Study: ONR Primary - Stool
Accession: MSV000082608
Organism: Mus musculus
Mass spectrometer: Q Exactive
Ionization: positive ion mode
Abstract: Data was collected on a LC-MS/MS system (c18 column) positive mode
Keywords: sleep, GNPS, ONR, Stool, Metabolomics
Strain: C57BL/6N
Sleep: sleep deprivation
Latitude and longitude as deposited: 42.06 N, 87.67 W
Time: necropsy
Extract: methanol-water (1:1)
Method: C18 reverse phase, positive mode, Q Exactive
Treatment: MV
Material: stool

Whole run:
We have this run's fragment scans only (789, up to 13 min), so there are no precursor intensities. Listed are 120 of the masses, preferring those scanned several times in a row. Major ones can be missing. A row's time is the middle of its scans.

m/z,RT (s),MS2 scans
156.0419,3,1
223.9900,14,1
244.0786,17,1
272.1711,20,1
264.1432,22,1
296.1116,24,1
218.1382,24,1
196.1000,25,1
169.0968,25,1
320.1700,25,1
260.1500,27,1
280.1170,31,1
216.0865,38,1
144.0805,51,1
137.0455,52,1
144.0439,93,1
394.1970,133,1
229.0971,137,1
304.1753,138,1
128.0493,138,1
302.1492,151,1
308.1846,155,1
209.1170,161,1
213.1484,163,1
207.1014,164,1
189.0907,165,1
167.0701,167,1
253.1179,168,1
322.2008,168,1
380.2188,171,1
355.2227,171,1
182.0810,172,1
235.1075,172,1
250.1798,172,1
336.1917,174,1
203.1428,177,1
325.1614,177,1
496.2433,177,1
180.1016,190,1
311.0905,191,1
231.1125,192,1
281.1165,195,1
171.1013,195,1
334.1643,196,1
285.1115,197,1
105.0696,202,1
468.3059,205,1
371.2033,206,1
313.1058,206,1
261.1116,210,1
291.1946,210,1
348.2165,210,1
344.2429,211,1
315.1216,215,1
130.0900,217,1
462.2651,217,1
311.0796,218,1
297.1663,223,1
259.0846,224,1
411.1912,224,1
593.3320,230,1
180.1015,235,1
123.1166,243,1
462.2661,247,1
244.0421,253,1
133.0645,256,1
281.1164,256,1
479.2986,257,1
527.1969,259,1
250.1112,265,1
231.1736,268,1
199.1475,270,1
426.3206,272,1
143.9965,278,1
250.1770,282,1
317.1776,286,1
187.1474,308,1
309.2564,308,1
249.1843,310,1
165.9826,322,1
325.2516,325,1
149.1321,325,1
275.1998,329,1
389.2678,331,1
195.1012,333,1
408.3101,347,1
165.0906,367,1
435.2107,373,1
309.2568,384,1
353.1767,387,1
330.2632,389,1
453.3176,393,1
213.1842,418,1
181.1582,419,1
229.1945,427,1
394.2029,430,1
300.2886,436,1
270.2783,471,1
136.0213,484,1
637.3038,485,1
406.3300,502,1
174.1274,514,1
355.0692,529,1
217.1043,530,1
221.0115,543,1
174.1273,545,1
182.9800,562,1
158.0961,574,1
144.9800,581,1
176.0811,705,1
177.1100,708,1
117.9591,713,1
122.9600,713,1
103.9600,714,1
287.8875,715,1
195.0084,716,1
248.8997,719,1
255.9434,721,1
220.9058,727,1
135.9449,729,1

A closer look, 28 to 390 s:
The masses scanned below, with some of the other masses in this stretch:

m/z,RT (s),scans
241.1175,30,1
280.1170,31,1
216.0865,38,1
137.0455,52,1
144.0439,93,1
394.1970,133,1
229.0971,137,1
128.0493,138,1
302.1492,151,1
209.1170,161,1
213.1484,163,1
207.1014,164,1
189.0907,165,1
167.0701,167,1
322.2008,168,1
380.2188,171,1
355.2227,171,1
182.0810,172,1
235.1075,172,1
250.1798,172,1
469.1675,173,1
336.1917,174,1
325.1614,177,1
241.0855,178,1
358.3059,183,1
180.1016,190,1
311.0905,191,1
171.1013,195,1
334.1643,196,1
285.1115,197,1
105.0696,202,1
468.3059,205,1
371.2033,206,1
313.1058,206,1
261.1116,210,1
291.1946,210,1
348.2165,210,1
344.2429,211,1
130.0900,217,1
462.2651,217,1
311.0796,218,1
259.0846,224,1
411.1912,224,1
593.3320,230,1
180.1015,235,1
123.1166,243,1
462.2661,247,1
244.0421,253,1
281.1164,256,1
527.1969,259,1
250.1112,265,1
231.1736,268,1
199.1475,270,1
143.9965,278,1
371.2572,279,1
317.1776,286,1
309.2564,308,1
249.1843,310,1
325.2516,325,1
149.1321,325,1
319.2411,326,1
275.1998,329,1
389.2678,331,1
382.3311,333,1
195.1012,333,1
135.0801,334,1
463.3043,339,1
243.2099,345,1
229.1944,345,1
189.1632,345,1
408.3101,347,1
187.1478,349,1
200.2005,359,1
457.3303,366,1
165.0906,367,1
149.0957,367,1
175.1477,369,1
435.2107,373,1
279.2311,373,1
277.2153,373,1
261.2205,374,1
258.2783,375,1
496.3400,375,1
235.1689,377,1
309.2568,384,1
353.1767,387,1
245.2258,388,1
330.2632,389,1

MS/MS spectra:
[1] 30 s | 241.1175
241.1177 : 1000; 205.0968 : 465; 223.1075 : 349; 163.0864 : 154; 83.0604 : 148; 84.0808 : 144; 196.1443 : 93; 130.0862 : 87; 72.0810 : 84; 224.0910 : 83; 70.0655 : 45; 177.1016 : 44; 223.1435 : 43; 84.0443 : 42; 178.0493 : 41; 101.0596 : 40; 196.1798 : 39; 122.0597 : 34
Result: Ion C11H17N2O4+, likely [M+H]+ of C11H16N2O4; structure open.
Assigned peaks: 241.1177: C11H17N2O4+ (precursor) | 224.0910: C11H14NO4+ (NH3 lost) | 223.1075: C11H15N2O3+ (H2O lost) | 205.0968: C11H13N2O2+ (2 H2O lost) | 178.0493: C9H8NO3+ | 177.1016: C10H13N2O+ (CH2O2 + H2O lost) | 163.0864: C9H11N2O+ (C2H6O3 lost) | 130.0862: C6H12NO2+ | 122.0597: C7H8NO+ | 101.0596: C5H9O2+ | 84.0808: C5H10N+ | 84.0443: C4H6NO+ | 83.0604: C4H7N2+ | 72.0810: C4H10N+ | 70.0655: C4H8N+

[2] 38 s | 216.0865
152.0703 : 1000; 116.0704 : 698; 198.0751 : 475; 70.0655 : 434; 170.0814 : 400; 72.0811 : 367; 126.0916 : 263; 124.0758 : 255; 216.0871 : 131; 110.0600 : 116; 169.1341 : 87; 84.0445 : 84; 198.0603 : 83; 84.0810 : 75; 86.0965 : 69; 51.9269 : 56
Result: Ion C9H14NO5+, likely [M+H]+ of C9H13NO5; structure open. Likely class: Carboxylic acids and derivatives.
Assigned peaks: 216.0871: C9H14NO5+ (precursor) | 198.0751: C9H12NO4+ (H2O lost) | 170.0814: C8H12NO3+ (CH2O2 lost) | 152.0703: C8H10NO2+ (CH2O2 + H2O lost) | 126.0916: C7H12NO+ (C2H2O4 lost) | 124.0758: C7H10NO+ (C2H4O4 lost) | 116.0704: C5H10NO2+ | 110.0600: C6H8NO+ | 86.0965: C5H12N+ | 84.0810: C5H10N+ | 84.0445: C4H6NO+ | 72.0811: C4H10N+ | 70.0655: C4H8N+

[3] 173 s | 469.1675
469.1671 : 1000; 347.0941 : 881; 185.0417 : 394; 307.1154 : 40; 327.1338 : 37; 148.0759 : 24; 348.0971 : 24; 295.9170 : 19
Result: Ion C20H30NaO11+, likely [M+Na]+ of C20H30O11; structure open.
Assigned peaks: 469.1671: C20H30NaO11+ (precursor) | 347.0941: C12H20NaO10+ | 307.1154: C14H20NaO6+ | 185.0417: C6H10NaO5+
Chance of each structure for C20H30O11 [M+Na]+: Cc1ccc(OC2OC(CO)C(O)C(O)C2OC2OC(CO)C(O)C(O)C2O)cc1C (in silico) 5% | CCc1ccc(OC2OC(CO)C(OC3OC(CO)C(O)C(O)C3O)C(O)C2O)cc1 3% | CCc1ccc(OC2OC(CO)C(O)C(O)C2OC2OC(CO)C(O)C(O)C2O)cc1 (in silico) 3% | other 89%

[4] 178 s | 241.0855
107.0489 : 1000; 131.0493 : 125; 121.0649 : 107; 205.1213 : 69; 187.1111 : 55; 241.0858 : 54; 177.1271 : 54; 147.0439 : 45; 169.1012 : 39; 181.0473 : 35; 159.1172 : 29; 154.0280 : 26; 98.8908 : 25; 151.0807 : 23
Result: Ion formula C15H13O3+; adduct and structure open.
Assigned peaks: 241.0858: C15H13O3+ (precursor) | 147.0439: C9H7O2+ (C6H6O lost) | 131.0493: C9H7O+ | 121.0649: C8H9O+ | 107.0489: C7H7O+

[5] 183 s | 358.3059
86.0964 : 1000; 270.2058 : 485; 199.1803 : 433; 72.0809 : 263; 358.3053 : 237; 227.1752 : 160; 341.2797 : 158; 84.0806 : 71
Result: Ion C19H40N3O3+, likely [M+H]+ of C19H39N3O3; structure open.
Assigned peaks: 358.3053: C19H40N3O3+ (precursor) | 341.2797: C19H37N2O3+ (NH3 lost) | 270.2058: C15H28NO3+ (C4H12N2 lost) | 227.1752: C12H23N2O2+ | 199.1803: C11H23N2O+ | 86.0964: C5H12N+ | 84.0806: C5H10N+ | 72.0809: C4H10N+
Chance of each structure for C19H39N3O3 [M+H]+: NCCCCNCCCNC(=O)CCCCCCCCCCC(=O)O (in silico) 14% | other 86%

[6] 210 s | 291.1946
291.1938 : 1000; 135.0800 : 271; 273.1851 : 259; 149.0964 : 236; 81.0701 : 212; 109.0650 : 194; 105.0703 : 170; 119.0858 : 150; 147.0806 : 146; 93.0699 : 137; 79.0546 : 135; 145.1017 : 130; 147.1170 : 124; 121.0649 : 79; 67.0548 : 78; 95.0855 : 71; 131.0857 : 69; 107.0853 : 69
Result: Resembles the [M+H]+ spectrum of FA 18:4 (m/z 277.2162); the precursor differs by +O -H2. (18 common, 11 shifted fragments) Ion C18H27O3+, neutral C18H26O3. The link is tentative.
Assigned peaks: 291.1938: C18H27O3+ (precursor) | 273.1851: C18H25O2+ (H2O lost) | 149.0964: C10H13O+ | 147.1170: C11H15+ | 147.0806: C10H11O+ | 145.1017: C11H13+ | 135.0800: C9H11O+ | 131.0857: C10H11+ | 121.0649: C8H9O+ | 119.0858: C9H11+ | 109.0650: C7H9O+ | 107.0853: C8H11+ | 105.0703: C8H9+ | 95.0855: C7H11+ | 93.0699: C7H9+ | 81.0701: C6H9+ | 79.0546: C6H7+ | 67.0548: C5H7+

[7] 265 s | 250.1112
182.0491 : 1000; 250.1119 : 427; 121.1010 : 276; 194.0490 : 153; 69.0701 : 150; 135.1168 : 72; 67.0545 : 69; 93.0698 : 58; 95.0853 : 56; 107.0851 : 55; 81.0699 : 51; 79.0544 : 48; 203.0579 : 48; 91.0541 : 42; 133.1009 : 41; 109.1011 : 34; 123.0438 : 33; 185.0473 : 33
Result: Ion C11H16N5S+, likely [M+H]+ of C11H15N5S; structure open.
Assigned peaks: 250.1119: C11H16N5S+ (precursor) | 194.0490: C7H8N5S+ (C4H8 lost) | 182.0491: C6H8N5S+ (C5H8 lost) | 107.0851: C8H11+ | 95.0853: C7H11+ | 93.0698: C7H9+ | 91.0541: C7H7+ | 81.0699: C6H9+ | 79.0544: C6H7+ | 69.0701: C5H9+ | 67.0545: C5H7+
Chance of each structure for C11H15N5S [M+H]+: N-(3-methylbut-2-enyl)-2-methylsulfanyl-7H-purin-6-amine, CSc1nc(NCC=C(C)C)c2[nH]cnc2n1 52% | other 48%

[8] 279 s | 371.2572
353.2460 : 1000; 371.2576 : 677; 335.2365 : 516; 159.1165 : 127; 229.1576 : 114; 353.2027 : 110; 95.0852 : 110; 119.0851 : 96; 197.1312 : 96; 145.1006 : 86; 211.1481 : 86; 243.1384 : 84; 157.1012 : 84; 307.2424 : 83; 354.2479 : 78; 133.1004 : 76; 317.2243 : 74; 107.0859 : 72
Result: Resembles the [M+H-H2O]+ spectrum of 12-Ketolithocholic acid (CC(CCC(=O)O)C1CCC2C3CCC4CC(O)CCC4(C)C3CC(=O)C12C, m/z 373.2737); the precursor differs by -H2. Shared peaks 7, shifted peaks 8. Ion formula C24H35O3+. The scaffold is a hypothesis.
Assigned peaks: 371.2576: C24H35O3+ (precursor) | 353.2460: C24H33O2+ (H2O lost) | 335.2365: C24H31O+ (2 H2O lost) | 307.2424: C23H31+ (CH2O2 + H2O lost) | 229.1576: C16H21O+ | 211.1481: C16H19+ | 197.1312: C15H17+ | 159.1165: C12H15+ | 157.1012: C12H13+ | 145.1006: C11H13+ | 133.1004: C10H13+ | 119.0851: C9H11+ | 107.0859: C8H11+ | 95.0852: C7H11+

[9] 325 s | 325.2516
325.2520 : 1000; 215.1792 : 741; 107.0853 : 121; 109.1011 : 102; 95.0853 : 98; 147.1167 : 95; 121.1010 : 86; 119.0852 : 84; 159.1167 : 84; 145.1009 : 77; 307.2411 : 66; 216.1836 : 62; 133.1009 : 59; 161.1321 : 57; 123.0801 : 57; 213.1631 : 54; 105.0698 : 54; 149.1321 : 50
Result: Ion formula C23H33O+; adduct and structure open.
Assigned peaks: 325.2520: C23H33O+ (precursor) | 307.2411: C23H31+ (H2O lost) | 215.1792: C16H23+ | 213.1631: C16H21+ | 161.1321: C12H17+ | 159.1167: C12H15+ | 149.1321: C11H17+ | 147.1167: C11H15+ | 145.1009: C11H13+ | 133.1009: C10H13+ | 123.0801: C8H11O+ | 121.1010: C9H13+ | 119.0852: C9H11+ | 109.1011: C8H13+ | 107.0853: C8H11+ | 105.0698: C8H9+ | 95.0853: C7H11+

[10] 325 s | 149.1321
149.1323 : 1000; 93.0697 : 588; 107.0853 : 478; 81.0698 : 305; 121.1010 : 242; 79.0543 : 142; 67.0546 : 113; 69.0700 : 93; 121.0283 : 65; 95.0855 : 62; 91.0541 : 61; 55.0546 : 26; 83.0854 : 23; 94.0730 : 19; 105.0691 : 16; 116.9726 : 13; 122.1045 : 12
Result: Ion formula C11H17+; adduct and structure open.
Assigned peaks: 149.1323: C11H17+ (precursor) | 121.1010: C9H13+ (C2H4 lost) | 107.0853: C8H11+ (C3H6 lost) | 95.0855: C7H11+ (C4H6 lost) | 93.0697: C7H9+ (C4H8 lost) | 91.0541: C7H7+ (C4H10 lost) | 81.0698: C6H9+ (C5H8 lost) | 79.0543: C6H7+ (C5H10 lost) | 69.0700: C5H9+ (C6H8 lost) | 67.0546: C5H7+ (C6H10 lost) | 55.0546: C4H7+ (C7H10 lost)

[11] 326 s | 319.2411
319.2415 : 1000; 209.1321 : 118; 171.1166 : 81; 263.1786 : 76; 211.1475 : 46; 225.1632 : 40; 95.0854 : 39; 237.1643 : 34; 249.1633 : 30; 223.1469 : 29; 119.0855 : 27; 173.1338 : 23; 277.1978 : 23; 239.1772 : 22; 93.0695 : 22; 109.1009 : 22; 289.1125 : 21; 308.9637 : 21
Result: Ion formula C24H31+; adduct and structure open.
Assigned peaks: 319.2415: C24H31+ (precursor) | 263.1786: C20H23+ (C4H8 lost) | 249.1633: C19H21+ (C5H10 lost) | 237.1643: C18H21+ (C6H10 lost) | 225.1632: C17H21+ (C7H10 lost) | 223.1469: C17H19+ (C7H12 lost) | 211.1475: C16H19+ | 209.1321: C16H17+ | 171.1166: C13H15+ | 119.0855: C9H11+ | 109.1009: C8H13+ | 95.0854: C7H11+ | 93.0695: C7H9+

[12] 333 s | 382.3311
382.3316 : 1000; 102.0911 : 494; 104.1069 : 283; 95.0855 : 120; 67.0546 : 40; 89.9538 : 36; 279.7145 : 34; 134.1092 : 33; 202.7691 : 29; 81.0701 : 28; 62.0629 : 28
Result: Ion formula C23H44NO3+; adduct and structure open.
Assigned peaks: 382.3316: C23H44NO3+ (precursor) | 104.1069: C5H14NO+ | 102.0911: C5H12NO+ | 95.0855: C7H11+ | 81.0701: C6H9+ | 67.0546: C5H7+

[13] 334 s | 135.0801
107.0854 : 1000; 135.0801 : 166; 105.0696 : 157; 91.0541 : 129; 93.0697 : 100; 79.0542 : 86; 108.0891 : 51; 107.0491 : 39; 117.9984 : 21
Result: Ion formula C9H11O+; adduct and structure open. Likely class: Benzene and substituted derivatives.
Assigned peaks: 135.0801: C9H11O+ (precursor) | 107.0854: C8H11+ (CO lost) | 105.0696: C8H9+ (CH2O lost) | 93.0697: C7H9+ (C2H2O lost) | 91.0541: C7H7+ (C2H4O lost) | 79.0542: C6H7+ (C3H4O lost)

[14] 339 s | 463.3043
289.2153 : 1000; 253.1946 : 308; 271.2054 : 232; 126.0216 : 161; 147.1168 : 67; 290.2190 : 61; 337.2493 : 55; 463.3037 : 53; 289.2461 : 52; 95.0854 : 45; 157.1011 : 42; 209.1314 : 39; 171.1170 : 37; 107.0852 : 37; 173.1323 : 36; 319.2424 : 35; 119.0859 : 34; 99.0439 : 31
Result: Ion C27H43O6+, likely [M+H]+ of C27H42O6; structure open.
Assigned peaks: 463.3037: C27H43O6+ (precursor) | 289.2153: C19H29O2+ | 271.2054: C19H27O+ | 253.1946: C19H25+ | 157.1011: C12H13+ | 147.1168: C11H15+ | 95.0854: C7H11+

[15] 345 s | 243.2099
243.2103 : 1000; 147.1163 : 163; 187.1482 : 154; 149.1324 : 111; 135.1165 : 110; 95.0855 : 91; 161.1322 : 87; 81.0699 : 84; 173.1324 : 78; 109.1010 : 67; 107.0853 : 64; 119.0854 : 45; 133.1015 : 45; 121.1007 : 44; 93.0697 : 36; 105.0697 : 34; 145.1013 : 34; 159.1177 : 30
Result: Ion formula C18H27+; adduct and structure open.
Assigned peaks: 243.2103: C18H27+ (precursor) | 187.1482: C14H19+ (C4H8 lost) | 173.1324: C13H17+ (C5H10 lost) | 161.1322: C12H17+ (C6H10 lost) | 149.1324: C11H17+ (C7H10 lost) | 147.1163: C11H15+ (C7H12 lost) | 145.1013: C11H13+ (C7H14 lost) | 135.1165: C10H15+ | 133.1015: C10H13+ | 121.1007: C9H13+ | 119.0854: C9H11+ | 109.1010: C8H13+ | 107.0853: C8H11+ | 105.0697: C8H9+ | 95.0855: C7H11+ | 93.0697: C7H9+ | 81.0699: C6H9+

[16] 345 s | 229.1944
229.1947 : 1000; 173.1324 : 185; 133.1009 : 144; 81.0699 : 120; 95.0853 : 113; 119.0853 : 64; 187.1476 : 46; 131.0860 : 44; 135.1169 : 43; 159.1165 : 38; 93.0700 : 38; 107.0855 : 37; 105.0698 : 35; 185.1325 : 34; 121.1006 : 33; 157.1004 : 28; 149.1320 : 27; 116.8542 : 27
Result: Ion formula C17H25+; adduct and structure open.
Assigned peaks: 229.1947: C17H25+ (precursor) | 187.1476: C14H19+ (C3H6 lost) | 185.1325: C14H17+ (C3H8 lost) | 173.1324: C13H17+ (C4H8 lost) | 159.1165: C12H15+ (C5H10 lost) | 157.1004: C12H13+ (C5H12 lost) | 149.1320: C11H17+ (C6H8 lost) | 135.1169: C10H15+ (C7H10 lost) | 133.1009: C10H13+ (C7H12 lost) | 131.0860: C10H11+ (C7H14 lost) | 121.1006: C9H13+ | 119.0853: C9H11+ | 107.0855: C8H11+ | 105.0698: C8H9+ | 95.0853: C7H11+ | 93.0700: C7H9+ | 81.0699: C6H9+

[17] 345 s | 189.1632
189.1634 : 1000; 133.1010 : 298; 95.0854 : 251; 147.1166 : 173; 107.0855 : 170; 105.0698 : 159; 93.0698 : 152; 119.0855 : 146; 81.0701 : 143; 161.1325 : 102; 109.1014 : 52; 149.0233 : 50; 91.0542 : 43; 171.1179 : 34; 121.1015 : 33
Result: Ion formula C14H21+; adduct and structure open.
Assigned peaks: 189.1634: C14H21+ (precursor) | 161.1325: C12H17+ (C2H4 lost) | 147.1166: C11H15+ (C3H6 lost) | 133.1010: C10H13+ (C4H8 lost) | 121.1015: C9H13+ (C5H8 lost) | 119.0855: C9H11+ (C5H10 lost) | 109.1014: C8H13+ (C6H8 lost) | 107.0855: C8H11+ (C6H10 lost) | 105.0698: C8H9+ (C6H12 lost) | 95.0854: C7H11+ (C7H10 lost) | 93.0698: C7H9+ (C7H12 lost) | 91.0542: C7H7+ (C7H14 lost) | 81.0701: C6H9+

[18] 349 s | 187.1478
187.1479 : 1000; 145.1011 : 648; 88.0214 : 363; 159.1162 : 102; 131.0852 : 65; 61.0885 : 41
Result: Ion formula C14H19+; adduct and structure open.
Assigned peaks: 187.1479: C14H19+ (precursor) | 159.1162: C12H15+ (C2H4 lost) | 145.1011: C11H13+ (C3H6 lost) | 131.0852: C10H11+ (C4H8 lost)

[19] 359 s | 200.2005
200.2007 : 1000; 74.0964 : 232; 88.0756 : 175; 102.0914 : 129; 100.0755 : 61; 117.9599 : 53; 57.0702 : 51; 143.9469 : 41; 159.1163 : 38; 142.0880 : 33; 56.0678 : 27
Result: Ion C12H26NO+, likely [M+H]+ of C12H25NO; structure open. Likely class: Fatty Acyls.
Assigned peaks: 200.2007: C12H26NO+ (precursor) | 102.0914: C5H12NO+ (C7H14 lost) | 100.0755: C5H10NO+ | 88.0756: C4H10NO+ | 74.0964: C4H12N+ | 57.0702: C4H9+
Chance of each structure for C12H25NO [M+H]+: N,N-diethyloctanamide, CCCCCCCC(=O)N(CC)CC 9% | Dodecanamide, CCCCCCCCCCCC(N)=O 7% | other 84%

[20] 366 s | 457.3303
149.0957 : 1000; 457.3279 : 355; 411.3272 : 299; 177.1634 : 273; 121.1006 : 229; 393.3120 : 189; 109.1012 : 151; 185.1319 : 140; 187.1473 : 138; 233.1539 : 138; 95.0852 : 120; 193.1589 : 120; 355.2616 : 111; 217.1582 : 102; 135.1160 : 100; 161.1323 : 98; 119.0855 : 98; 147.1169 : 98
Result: Ion formula C29H45O4+; adduct and structure open.
Assigned peaks: 457.3279: C29H45O4+ (precursor) | 355.2616: C24H35O2+ | 233.1539: C15H21O2+ | 217.1582: C15H21O+ | 193.1589: C13H21O+ | 187.1473: C14H19+ | 185.1319: C14H17+ | 177.1634: C13H21+ | 161.1323: C12H17+ | 149.0957: C10H13O+ | 147.1169: C11H15+ | 135.1160: C10H15+ | 121.1006: C9H13+ | 119.0855: C9H11+ | 109.1012: C8H13+ | 95.0852: C7H11+

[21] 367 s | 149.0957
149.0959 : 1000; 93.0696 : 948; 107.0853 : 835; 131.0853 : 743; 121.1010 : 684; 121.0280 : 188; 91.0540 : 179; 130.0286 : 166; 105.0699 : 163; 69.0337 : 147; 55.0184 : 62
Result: Ion formula C10H13O+; adduct and structure open.
Assigned peaks: 149.0959: C10H13O+ (precursor) | 131.0853: C10H11+ (H2O lost) | 121.1010: C9H13+ (CO lost) | 107.0853: C8H11+ (C2H2O lost) | 105.0699: C8H9+ (C2H4O lost) | 93.0696: C7H9+ (C3H4O lost) | 91.0540: C7H7+ (C3H6O lost) | 69.0337: C4H5O+ (C6H8 lost) | 55.0184: C3H3O+ (C7H10 lost)

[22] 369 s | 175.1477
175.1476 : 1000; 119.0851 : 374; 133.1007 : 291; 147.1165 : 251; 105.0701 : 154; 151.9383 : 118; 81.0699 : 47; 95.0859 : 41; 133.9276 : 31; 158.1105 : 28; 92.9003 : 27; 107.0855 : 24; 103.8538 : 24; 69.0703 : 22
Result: Ion formula C13H19+; adduct and structure open.
Assigned peaks: 175.1476: C13H19+ (precursor) | 147.1165: C11H15+ (C2H4 lost) | 133.1007: C10H13+ (C3H6 lost) | 119.0851: C9H11+ (C4H8 lost) | 107.0855: C8H11+ (C5H8 lost) | 105.0701: C8H9+ (C5H10 lost) | 95.0859: C7H11+ (C6H8 lost) | 81.0699: C6H9+ (C7H10 lost) | 69.0703: C5H9+
Chance of each structure for C13H20O [M+H-H2O]+: 2,5,5-trimethyl-1,3,6,7-tetrahydronaphthalen-2-ol, CC1(O)CC=C2C(=CCCC2(C)C)C1 12% | CC1=CC2=CC(O)CC(C)(C)C2CC1 (in silico) 3% | other 85%

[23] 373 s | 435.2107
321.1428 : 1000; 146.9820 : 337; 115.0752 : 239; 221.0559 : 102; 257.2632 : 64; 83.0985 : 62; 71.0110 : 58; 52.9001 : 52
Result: Ion C18H37NaO8P+, likely [M+Na]+ of C18H37O8P; structure open. Likely class: Organic phosphoric acids and derivatives.
Assigned peaks: 321.1428: C12H27NaO6P+ | 146.9820: C2H5NaO4P+ | 115.0752: C6H11O2+ | 71.0110: CH4NaO2+
Chance of each structure for C18H37O8P [M+Na]+: bis(2-butoxyethyl) 2-(4-oxobutoxy)ethyl phosphate, CCCCOCCOP(=O)(OCCOCCCC)OCCOCCCC=O 11% | CCCCOCCOP(=O)(OCCOCCCC)OCCOC(=O)CCC (in silico) 8% | CCCCOCCOP(=O)(OCCOCCCC)OCCOC(=O)C(C)C (in silico) 3% | other 78%

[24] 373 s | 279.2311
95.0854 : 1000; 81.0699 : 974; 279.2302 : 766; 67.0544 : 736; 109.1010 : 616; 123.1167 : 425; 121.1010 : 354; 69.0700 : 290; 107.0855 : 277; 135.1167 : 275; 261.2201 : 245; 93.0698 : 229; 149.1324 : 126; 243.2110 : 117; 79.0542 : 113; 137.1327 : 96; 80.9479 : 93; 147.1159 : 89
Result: Ion formula C18H31O2+; adduct and structure open. Likely class: Fatty Acyls.
Assigned peaks: 279.2302: C18H31O2+ (precursor) | 261.2201: C18H29O+ (H2O lost) | 243.2110: C18H27+ (2 H2O lost) | 149.1324: C11H17+ | 147.1159: C11H15+ | 137.1327: C10H17+ | 135.1167: C10H15+ | 123.1167: C9H15+ | 121.1010: C9H13+ | 109.1010: C8H13+ | 107.0855: C8H11+ | 95.0854: C7H11+ | 93.0698: C7H9+ | 81.0699: C6H9+ | 79.0542: C6H7+ | 69.0700: C5H9+ | 67.0544: C5H7+

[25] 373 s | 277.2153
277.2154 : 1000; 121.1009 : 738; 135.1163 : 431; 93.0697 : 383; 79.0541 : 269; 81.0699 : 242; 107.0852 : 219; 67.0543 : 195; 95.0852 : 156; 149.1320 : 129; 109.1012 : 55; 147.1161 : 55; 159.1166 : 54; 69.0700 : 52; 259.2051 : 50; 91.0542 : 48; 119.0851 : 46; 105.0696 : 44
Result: Ion formula C18H29O2+; adduct and structure open.
Assigned peaks: 277.2154: C18H29O2+ (precursor) | 259.2051: C18H27O+ (H2O lost) | 159.1166: C12H15+ | 149.1320: C11H17+ | 147.1161: C11H15+ | 135.1163: C10H15+ | 121.1009: C9H13+ | 119.0851: C9H11+ | 109.1012: C8H13+ | 107.0852: C8H11+ | 105.0696: C8H9+ | 95.0852: C7H11+ | 93.0697: C7H9+ | 91.0542: C7H7+ | 81.0699: C6H9+ | 79.0541: C6H7+ | 69.0700: C5H9+ | 67.0543: C5H7+

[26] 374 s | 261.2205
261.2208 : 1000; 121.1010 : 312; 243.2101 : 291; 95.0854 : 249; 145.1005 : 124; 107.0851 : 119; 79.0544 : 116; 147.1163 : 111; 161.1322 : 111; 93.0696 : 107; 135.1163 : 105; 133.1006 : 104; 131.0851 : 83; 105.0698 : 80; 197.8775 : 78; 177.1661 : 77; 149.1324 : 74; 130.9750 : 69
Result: Ion formula C18H29O+; adduct and structure open.
Assigned peaks: 261.2208: C18H29O+ (precursor) | 243.2101: C18H27+ (H2O lost) | 161.1322: C12H17+ | 149.1324: C11H17+ | 147.1163: C11H15+ | 145.1005: C11H13+ | 135.1163: C10H15+ | 133.1006: C10H13+ | 131.0851: C10H11+ | 121.1010: C9H13+ | 107.0851: C8H11+ | 105.0698: C8H9+ | 95.0854: C7H11+ | 93.0696: C7H9+ | 79.0544: C6H7+

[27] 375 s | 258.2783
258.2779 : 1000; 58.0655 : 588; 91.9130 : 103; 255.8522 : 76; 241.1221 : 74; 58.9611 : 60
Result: Ion formula C16H36NO+; adduct and structure open.
Assigned peaks: 258.2779: C16H36NO+ (precursor) | 58.0655: C3H8N+

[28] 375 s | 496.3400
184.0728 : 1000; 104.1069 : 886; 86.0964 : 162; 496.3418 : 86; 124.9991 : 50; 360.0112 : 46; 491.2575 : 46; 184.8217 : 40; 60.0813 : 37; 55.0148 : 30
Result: Lipid: LPC 16:0 (C24H50NO7P, [M+H]+).
Assigned peaks: 496.3418: C24H51NO7P+ (precursor) | 184.0728: C5H15NO4P+ | 124.9991: C2H6O4P+ | 104.1069: C5H14NO+ | 86.0964: C5H12N+

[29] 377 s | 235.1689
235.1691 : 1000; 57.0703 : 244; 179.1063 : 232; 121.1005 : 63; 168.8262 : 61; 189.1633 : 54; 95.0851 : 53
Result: Ion formula C15H23O2+; adduct and structure open.
Assigned peaks: 235.1691: C15H23O2+ (precursor) | 189.1633: C14H21+ (CH2O2 lost) | 179.1063: C11H15O2+ (C4H8 lost) | 121.1005: C9H13+ | 95.0851: C7H11+ | 57.0703: C4H9+

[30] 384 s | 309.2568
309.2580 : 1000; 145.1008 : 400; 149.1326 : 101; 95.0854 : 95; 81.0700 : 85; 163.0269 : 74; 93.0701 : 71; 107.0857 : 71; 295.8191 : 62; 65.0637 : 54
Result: Ion formula C23H33+; adduct and structure open.
Assigned peaks: 309.2580: C23H33+ (precursor) | 149.1326: C11H17+ | 145.1008: C11H13+ | 107.0857: C8H11+ | 95.0854: C7H11+ | 93.0701: C7H9+ | 81.0700: C6H9+

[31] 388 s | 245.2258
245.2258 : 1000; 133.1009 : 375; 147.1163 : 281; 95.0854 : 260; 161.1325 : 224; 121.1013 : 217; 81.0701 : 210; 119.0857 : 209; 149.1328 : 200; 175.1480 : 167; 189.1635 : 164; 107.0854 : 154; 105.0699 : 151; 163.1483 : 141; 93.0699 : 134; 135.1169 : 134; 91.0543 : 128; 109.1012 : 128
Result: Ion formula C18H29+; adduct and structure open.
Assigned peaks: 245.2258: C18H29+ (precursor) | 189.1635: C14H21+ (C4H8 lost) | 175.1480: C13H19+ (C5H10 lost) | 163.1483: C12H19+ (C6H10 lost) | 161.1325: C12H17+ (C6H12 lost) | 149.1328: C11H17+ (C7H12 lost) | 147.1163: C11H15+ (C7H14 lost) | 135.1169: C10H15+ | 133.1009: C10H13+ | 121.1013: C9H13+ | 119.0857: C9H11+ | 109.1012: C8H13+ | 107.0854: C8H11+ | 105.0699: C8H9+ | 95.0854: C7H11+ | 93.0699: C7H9+ | 91.0543: C7H7+ | 81.0701: C6H9+

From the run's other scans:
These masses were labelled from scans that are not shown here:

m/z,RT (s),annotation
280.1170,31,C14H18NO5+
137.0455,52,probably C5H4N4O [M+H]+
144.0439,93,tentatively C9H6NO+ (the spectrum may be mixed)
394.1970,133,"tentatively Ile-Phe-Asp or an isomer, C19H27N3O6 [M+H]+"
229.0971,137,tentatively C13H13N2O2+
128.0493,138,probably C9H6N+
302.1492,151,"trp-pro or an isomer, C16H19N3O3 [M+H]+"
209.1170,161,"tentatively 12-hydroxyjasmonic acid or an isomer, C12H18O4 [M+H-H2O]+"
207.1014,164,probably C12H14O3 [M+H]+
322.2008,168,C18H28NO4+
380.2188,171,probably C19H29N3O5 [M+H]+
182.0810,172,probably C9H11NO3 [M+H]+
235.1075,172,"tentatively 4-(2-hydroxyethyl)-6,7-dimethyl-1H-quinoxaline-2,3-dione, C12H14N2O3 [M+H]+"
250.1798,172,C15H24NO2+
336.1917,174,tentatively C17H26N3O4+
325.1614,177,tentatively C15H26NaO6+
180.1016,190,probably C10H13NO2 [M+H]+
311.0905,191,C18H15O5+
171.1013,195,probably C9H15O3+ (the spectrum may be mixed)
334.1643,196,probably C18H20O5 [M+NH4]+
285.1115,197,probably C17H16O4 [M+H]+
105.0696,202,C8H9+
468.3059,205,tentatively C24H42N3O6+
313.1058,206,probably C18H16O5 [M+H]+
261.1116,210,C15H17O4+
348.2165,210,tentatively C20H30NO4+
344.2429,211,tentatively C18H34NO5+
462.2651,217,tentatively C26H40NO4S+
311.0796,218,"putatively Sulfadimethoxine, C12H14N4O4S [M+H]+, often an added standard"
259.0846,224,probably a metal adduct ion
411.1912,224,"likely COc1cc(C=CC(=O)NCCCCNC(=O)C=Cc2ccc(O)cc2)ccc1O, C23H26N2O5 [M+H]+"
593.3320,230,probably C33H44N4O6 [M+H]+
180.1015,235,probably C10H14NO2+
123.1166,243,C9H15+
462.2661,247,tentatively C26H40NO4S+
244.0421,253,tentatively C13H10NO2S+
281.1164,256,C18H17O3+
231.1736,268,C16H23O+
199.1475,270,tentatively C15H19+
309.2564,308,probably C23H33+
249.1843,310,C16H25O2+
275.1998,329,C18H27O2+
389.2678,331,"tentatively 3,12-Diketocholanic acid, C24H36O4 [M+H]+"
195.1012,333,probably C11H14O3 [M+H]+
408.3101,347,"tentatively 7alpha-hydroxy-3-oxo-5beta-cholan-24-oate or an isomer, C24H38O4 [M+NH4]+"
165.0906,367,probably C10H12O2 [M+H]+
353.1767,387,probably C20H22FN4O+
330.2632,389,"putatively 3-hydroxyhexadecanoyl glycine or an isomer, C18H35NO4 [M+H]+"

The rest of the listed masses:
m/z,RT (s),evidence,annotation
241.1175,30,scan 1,probably C11H16N2O4 [M+H]+
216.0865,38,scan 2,probably C9H13NO5 [M+H]+
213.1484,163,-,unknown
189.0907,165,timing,probably [M+H-H2O]+ of the molecule that gives 207.1014 (C12H14O3)
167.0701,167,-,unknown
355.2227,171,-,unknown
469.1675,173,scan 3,probably C20H30O11 [M+Na]+
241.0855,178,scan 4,C15H13O3+
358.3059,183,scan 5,probably C19H39N3O3 [M+H]+
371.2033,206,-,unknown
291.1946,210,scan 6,probably C18H26O3 [M+H]+
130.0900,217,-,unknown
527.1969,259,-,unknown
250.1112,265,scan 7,probably C11H15N5S [M+H]+
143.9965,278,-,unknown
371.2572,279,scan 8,C24H35O3+
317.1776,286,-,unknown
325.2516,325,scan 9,C23H33O+
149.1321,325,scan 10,C11H17+
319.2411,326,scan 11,C24H31+
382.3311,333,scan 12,C23H44NO3+
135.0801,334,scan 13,C9H11O+
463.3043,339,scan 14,probably C27H42O6 [M+H]+
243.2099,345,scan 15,C18H27+
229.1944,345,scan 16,C17H25+
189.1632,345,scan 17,C14H21+
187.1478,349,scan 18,C14H19+
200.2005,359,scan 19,probably C12H25NO [M+H]+
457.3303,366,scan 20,C29H45O4+
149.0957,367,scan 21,C10H13O+
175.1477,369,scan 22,C13H19+
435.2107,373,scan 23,probably C18H37O8P [M+Na]+
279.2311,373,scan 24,C18H31O2+
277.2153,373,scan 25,C18H29O2+
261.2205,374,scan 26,C18H29O+
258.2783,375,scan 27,C16H36NO+
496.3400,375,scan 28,"LPC 16:0, C24H50NO7P [M+H]+"
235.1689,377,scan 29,C15H23O2+
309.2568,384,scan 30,C23H33+
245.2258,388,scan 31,C18H29+

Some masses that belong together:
- At 164 s, 2 masses probably come from one molecule, C12H14O3: 207.1014 [M+H]+ and 189.0907 [M+H-H2O]+.